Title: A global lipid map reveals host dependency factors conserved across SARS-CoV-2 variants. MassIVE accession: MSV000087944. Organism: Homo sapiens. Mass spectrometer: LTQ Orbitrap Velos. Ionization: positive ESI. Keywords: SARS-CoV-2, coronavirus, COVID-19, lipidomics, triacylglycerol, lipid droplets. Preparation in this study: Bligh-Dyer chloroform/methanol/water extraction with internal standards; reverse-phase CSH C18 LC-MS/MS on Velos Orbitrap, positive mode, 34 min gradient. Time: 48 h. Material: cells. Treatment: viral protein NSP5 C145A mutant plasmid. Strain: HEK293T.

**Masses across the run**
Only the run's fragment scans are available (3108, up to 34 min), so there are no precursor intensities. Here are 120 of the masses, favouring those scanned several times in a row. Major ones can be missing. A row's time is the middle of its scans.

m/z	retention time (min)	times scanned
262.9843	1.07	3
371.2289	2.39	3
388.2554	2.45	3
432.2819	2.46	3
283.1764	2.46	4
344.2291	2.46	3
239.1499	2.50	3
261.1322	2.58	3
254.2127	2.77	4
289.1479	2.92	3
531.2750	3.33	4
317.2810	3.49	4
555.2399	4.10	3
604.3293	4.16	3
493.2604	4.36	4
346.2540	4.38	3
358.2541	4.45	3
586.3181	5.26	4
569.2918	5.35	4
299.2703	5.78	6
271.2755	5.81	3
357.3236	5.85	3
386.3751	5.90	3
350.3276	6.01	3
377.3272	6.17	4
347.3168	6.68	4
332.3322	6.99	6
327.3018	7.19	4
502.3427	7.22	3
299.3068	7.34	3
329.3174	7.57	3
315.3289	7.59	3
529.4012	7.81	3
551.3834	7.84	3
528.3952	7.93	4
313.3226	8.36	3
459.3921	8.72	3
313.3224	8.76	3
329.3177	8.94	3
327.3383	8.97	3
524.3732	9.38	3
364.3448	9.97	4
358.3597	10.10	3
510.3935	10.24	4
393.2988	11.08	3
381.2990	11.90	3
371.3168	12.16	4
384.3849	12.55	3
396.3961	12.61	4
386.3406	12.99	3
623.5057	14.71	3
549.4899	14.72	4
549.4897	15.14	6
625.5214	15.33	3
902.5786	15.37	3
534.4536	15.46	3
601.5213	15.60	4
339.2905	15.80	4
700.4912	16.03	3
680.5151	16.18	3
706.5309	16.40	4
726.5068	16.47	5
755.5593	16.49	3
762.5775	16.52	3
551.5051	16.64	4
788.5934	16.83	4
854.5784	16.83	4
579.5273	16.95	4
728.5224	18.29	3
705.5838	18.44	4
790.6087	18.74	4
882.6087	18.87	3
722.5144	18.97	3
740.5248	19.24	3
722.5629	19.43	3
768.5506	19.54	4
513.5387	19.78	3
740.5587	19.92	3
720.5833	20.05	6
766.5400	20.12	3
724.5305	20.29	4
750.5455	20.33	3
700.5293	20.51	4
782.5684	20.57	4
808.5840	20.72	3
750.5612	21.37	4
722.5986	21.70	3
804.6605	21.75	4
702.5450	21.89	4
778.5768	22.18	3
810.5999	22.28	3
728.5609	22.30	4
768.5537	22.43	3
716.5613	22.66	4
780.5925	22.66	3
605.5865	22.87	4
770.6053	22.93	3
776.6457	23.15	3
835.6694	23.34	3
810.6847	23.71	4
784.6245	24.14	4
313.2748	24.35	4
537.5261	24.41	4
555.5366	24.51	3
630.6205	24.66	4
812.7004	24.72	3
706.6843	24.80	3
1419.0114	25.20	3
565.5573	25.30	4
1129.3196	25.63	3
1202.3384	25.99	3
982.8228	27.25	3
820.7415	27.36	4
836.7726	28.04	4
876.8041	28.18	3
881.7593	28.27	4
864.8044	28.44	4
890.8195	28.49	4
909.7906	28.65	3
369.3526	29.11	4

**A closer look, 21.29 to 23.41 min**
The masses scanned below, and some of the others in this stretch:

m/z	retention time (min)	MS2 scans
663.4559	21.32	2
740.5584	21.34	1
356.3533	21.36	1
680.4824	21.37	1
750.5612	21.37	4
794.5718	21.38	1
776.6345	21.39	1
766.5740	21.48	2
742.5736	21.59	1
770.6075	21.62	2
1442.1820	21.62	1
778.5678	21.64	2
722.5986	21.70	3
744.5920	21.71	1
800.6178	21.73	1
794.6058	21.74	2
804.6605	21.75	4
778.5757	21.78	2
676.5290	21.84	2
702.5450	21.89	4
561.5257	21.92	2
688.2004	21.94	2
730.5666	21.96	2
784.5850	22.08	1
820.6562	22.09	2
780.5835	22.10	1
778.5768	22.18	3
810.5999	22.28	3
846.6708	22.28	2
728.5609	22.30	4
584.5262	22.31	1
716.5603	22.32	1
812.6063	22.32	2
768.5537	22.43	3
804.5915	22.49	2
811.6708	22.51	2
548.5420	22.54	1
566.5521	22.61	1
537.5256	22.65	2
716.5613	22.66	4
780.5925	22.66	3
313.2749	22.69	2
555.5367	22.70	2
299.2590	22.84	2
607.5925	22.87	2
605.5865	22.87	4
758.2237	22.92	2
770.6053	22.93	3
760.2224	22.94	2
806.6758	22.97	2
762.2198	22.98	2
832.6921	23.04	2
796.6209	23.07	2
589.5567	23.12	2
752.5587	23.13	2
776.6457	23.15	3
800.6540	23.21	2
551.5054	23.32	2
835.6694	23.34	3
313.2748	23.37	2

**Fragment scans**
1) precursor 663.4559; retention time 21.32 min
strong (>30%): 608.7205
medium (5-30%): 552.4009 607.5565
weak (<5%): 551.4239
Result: Composition C42H64O4P+; not identified further. This scan alone may not settle the call. Some main peaks are unassigned, so the spectrum may be mixed.

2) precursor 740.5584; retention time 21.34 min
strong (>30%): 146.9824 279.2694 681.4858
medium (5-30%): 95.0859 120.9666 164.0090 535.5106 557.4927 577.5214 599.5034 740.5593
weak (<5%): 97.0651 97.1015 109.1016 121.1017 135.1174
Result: Likely formula C40H80NO7P ([M+Na]+, ion C40H80NNaO7P+).
Peaks:
  95.0859 = C7H11+
  97.0651 = C6H9O+
  109.1016 = C8H13+
  121.1017 = C9H13+
  146.9824 = C2H5NaO4P+
  164.0090 = C2H8NNaO4P+
  279.2694 = C19H35O+
  535.5106 = C35H67O3+
  557.4927 = C35H66NaO3+ loss of C5H14NO4P
  577.5214 = C37H69O4+
  681.4858 = C37H71NaO7P+ loss of C3H9N
  740.5593 = C40H80NNaO7P+ (precursor)

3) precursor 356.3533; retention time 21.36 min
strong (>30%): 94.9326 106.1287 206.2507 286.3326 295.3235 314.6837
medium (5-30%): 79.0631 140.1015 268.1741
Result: Composition C22H46NO2+; not identified further. Some main peaks are unassigned, so the spectrum may be mixed.

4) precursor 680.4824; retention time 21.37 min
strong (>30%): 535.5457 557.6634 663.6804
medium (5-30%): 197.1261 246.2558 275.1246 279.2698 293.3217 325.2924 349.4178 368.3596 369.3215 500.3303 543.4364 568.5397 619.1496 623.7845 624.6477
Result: Tentative composition C42H67NO4P+. Another ion of the same compound would help confirm this. Some main peaks are unassigned, so the spectrum may be mixed.

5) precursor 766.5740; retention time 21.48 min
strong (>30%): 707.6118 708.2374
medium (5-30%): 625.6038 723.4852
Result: Tentative composition C44H81NO7P+. This scan alone may not settle the call.

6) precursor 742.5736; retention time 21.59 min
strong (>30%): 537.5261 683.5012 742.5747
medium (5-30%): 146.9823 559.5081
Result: Likely formula C40H82NO7P ([M+Na]+, ion C40H82NNaO7P+).
Peaks:
  146.9823 = C2H5NaO4P+
  537.5261 = C35H69O3+
  559.5081 = C35H68NaO3+ loss of C5H14NO4P
  683.5012 = C37H73NaO7P+ loss of C3H9N
  742.5747 = C40H82NNaO7P+ (precursor)

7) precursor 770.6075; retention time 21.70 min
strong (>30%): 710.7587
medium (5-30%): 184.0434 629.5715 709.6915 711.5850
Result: Tentative composition C44H85NO7P+. Some main peaks are unassigned, so the spectrum may be mixed.

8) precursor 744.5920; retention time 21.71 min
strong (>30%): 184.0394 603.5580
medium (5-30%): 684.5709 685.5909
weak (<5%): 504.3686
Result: Tentative composition C42H83NO7P+. This scan alone may not settle the call.
Peaks:
  184.0394 = C11H6NO2+
  684.5709 = C40H79NO5P+ loss of C2H4O2
  685.5909 = C41H82O5P+ loss of CHNO2

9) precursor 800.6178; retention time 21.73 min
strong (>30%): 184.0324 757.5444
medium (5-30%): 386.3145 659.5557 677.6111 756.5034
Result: Likely formula C45H86NO8P ([M+H]+, ion C45H87NO8P+). This scan alone may not settle the call.
Peaks:
  659.5557 = C42H76O3P+
  677.6111 = C43H81O5+ loss of C2H6NO3P

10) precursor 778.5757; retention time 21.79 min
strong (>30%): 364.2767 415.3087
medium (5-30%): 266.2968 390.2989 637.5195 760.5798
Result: Tentative composition C45H81NO7P+. This scan alone may not settle the call.
Peaks:
  415.3087 = C26H41NO3+•
  637.5195 = C35H74O7P+ loss of C10H7N

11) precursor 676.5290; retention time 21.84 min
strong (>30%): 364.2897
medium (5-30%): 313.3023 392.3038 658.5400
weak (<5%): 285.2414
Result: Tentative composition C37H75NO7P+.

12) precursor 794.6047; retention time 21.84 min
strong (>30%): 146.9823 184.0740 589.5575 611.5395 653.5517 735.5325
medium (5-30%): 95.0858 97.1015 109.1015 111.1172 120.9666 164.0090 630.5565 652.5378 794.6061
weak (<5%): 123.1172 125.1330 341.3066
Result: Tentatively the lipid PC O-36:2 (C44H86NO7P, [M+Na]+).
Peaks:
  95.0858 = C7H11+
  97.1015 = C7H13+
  109.1015 = C8H13+
  111.1172 = C8H15+
  125.1330 = C9H17+
  146.9823 = C2H5NaO4P+
  164.0090 = C2H8NNaO4P+
  589.5575 = C39H73O3+
  611.5395 = C39H72NaO3+ loss of C5H14NO4P
  735.5325 = C41H77NaO7P+ loss of C3H9N
  794.6061 = C44H86NNaO7P+ (precursor)

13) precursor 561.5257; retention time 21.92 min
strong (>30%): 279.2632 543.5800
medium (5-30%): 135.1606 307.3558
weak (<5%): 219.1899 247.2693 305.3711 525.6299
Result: Tentative composition C37H69O3+. This scan alone may not settle the call. Some main peaks are unassigned, so the spectrum may be mixed.

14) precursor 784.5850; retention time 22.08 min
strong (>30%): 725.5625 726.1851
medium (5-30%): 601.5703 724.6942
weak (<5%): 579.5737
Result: Tentative composition C42H84NNaO8P+. This scan alone may not settle the call.

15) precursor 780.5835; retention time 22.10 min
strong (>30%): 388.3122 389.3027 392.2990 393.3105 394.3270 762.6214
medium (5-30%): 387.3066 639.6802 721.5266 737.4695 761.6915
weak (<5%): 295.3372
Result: Tentative composition C45H81NO7P+. The selected precursor is its M+2 isotope peak.

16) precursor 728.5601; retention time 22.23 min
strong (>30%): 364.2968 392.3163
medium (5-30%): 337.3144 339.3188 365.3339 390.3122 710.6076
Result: Tentative composition C41H79NO7P+. This scan alone may not settle the call.

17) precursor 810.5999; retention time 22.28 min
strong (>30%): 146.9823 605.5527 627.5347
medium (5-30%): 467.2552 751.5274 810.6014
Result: Tentative composition C44H86NNaO8P+. This scan alone may not settle the call.
Peaks:
  146.9823 = C2H5NaO4P+
  467.2552 = C23H41NaO6P+
  605.5527 = C39H73O4+
  627.5347 = C39H72NaO4+ loss of C5H14NO4P
  751.5274 = C41H77NaO8P+ loss of C3H9N
  810.6014 = C44H86NNaO8P+ (precursor)

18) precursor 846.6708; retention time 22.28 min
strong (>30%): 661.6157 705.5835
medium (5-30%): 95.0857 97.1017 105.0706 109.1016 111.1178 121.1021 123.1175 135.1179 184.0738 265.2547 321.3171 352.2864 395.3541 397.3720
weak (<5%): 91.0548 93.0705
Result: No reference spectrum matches. No confident formula. Fragments with one fitting formula: 123.1175 C9H15+, 121.1021 C9H13+, 109.1016 C8H13+, 105.0706 C8H9+, 97.1017 C7H13+, 95.0857 C7H11+.

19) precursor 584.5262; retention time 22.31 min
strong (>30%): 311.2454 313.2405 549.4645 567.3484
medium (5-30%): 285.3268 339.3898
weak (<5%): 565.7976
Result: Tentative composition C35H70NO5+. Some main peaks are unassigned, so the spectrum may be mixed.

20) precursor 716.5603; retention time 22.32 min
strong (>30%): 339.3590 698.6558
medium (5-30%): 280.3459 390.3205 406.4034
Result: Tentative composition C40H79NO7P+. This scan alone may not settle the call.

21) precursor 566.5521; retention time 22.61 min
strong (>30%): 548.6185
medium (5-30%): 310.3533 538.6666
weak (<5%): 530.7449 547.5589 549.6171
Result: Composition C36H72NO3+; not identified further. This scan alone may not settle the call. Some main peaks are unassigned, so the spectrum may be mixed.

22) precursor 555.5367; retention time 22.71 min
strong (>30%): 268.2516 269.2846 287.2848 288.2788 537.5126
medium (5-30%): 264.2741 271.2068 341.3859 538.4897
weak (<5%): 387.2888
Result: Tentative composition C35H71O4+. Some main peaks are unassigned, so the spectrum may be mixed.

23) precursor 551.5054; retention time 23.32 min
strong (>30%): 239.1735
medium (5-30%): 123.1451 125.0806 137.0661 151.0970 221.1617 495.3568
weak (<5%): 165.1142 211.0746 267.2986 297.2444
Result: Tentative composition C35H67O4+. This scan alone may not settle the call. Some main peaks are unassigned, so the spectrum may be mixed.

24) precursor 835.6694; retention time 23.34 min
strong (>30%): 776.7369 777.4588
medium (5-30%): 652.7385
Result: Composition C47H93N2NaO6P+; not identified further. This scan alone may not settle the call. Some main peaks are unassigned, so the spectrum may be mixed.

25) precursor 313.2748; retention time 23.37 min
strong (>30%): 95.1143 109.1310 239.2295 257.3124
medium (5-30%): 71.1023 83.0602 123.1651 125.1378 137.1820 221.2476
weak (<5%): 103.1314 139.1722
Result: Tentative composition C19H37O3+. This scan alone may not settle the call. Some main peaks are unassigned, so the spectrum may be mixed.

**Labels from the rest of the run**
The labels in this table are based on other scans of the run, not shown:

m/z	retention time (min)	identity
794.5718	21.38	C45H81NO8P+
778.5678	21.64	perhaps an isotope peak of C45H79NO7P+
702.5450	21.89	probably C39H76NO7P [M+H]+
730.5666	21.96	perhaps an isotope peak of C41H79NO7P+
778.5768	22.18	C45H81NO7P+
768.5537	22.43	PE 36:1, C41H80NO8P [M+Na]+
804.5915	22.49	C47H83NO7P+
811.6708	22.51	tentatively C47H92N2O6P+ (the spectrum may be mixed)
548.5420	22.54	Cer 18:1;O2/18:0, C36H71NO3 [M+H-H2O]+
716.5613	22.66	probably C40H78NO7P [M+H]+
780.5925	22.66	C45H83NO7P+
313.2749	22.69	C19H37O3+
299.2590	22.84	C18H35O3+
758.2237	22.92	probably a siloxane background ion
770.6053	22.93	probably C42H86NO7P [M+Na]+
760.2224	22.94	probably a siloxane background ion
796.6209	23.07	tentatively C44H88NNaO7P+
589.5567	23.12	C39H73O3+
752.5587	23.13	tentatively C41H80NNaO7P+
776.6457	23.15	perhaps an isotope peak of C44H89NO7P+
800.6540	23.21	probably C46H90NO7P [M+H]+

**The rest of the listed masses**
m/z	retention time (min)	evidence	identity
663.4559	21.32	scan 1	probably C42H64O4P+ (the spectrum may be mixed)
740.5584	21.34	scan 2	probably C40H80NO7P [M+Na]+
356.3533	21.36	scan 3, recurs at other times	probably C22H46NO2+ (the spectrum may be mixed) (perhaps background, or a peak's tail)
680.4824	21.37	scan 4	tentatively C42H67NO4P+ (the spectrum may be mixed)
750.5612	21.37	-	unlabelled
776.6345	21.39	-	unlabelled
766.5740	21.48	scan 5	tentatively C44H81NO7P+
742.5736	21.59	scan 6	probably C40H82NO7P [M+Na]+
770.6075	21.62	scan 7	tentatively C44H85NO7P+ (the spectrum may be mixed)
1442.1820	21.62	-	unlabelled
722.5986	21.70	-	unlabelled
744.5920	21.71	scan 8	tentatively C42H83NO7P+
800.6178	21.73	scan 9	probably C45H86NO8P [M+H]+
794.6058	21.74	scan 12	tentatively PC O-36:2, C44H86NO7P [M+Na]+
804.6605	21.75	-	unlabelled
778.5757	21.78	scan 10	tentatively C45H81NO7P+
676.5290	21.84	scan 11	tentatively C37H75NO7P+
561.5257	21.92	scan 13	tentatively C37H69O3+ (the spectrum may be mixed)
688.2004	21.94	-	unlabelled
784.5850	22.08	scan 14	tentatively C42H84NNaO8P+
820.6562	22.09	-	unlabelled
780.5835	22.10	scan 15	perhaps an isotope peak of C45H81NO7P+
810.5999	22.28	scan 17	tentatively C44H86NNaO8P+
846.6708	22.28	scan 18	unlabelled
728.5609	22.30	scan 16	tentatively C41H79NO7P+
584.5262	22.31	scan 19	tentatively C35H70NO5+ (the spectrum may be mixed)
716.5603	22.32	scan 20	tentatively C40H79NO7P+
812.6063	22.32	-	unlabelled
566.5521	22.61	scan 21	probably C36H72NO3+ (the spectrum may be mixed)
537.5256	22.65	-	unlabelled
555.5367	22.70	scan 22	tentatively C35H71O4+ (the spectrum may be mixed)
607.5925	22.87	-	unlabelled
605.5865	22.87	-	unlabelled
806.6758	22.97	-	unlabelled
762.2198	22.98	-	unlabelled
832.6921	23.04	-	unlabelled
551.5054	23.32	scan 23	tentatively C35H67O4+ (the spectrum may be mixed)
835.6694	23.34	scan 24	probably C47H93N2NaO6P+ (the spectrum may be mixed)
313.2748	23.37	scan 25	tentatively C19H37O3+ (the spectrum may be mixed)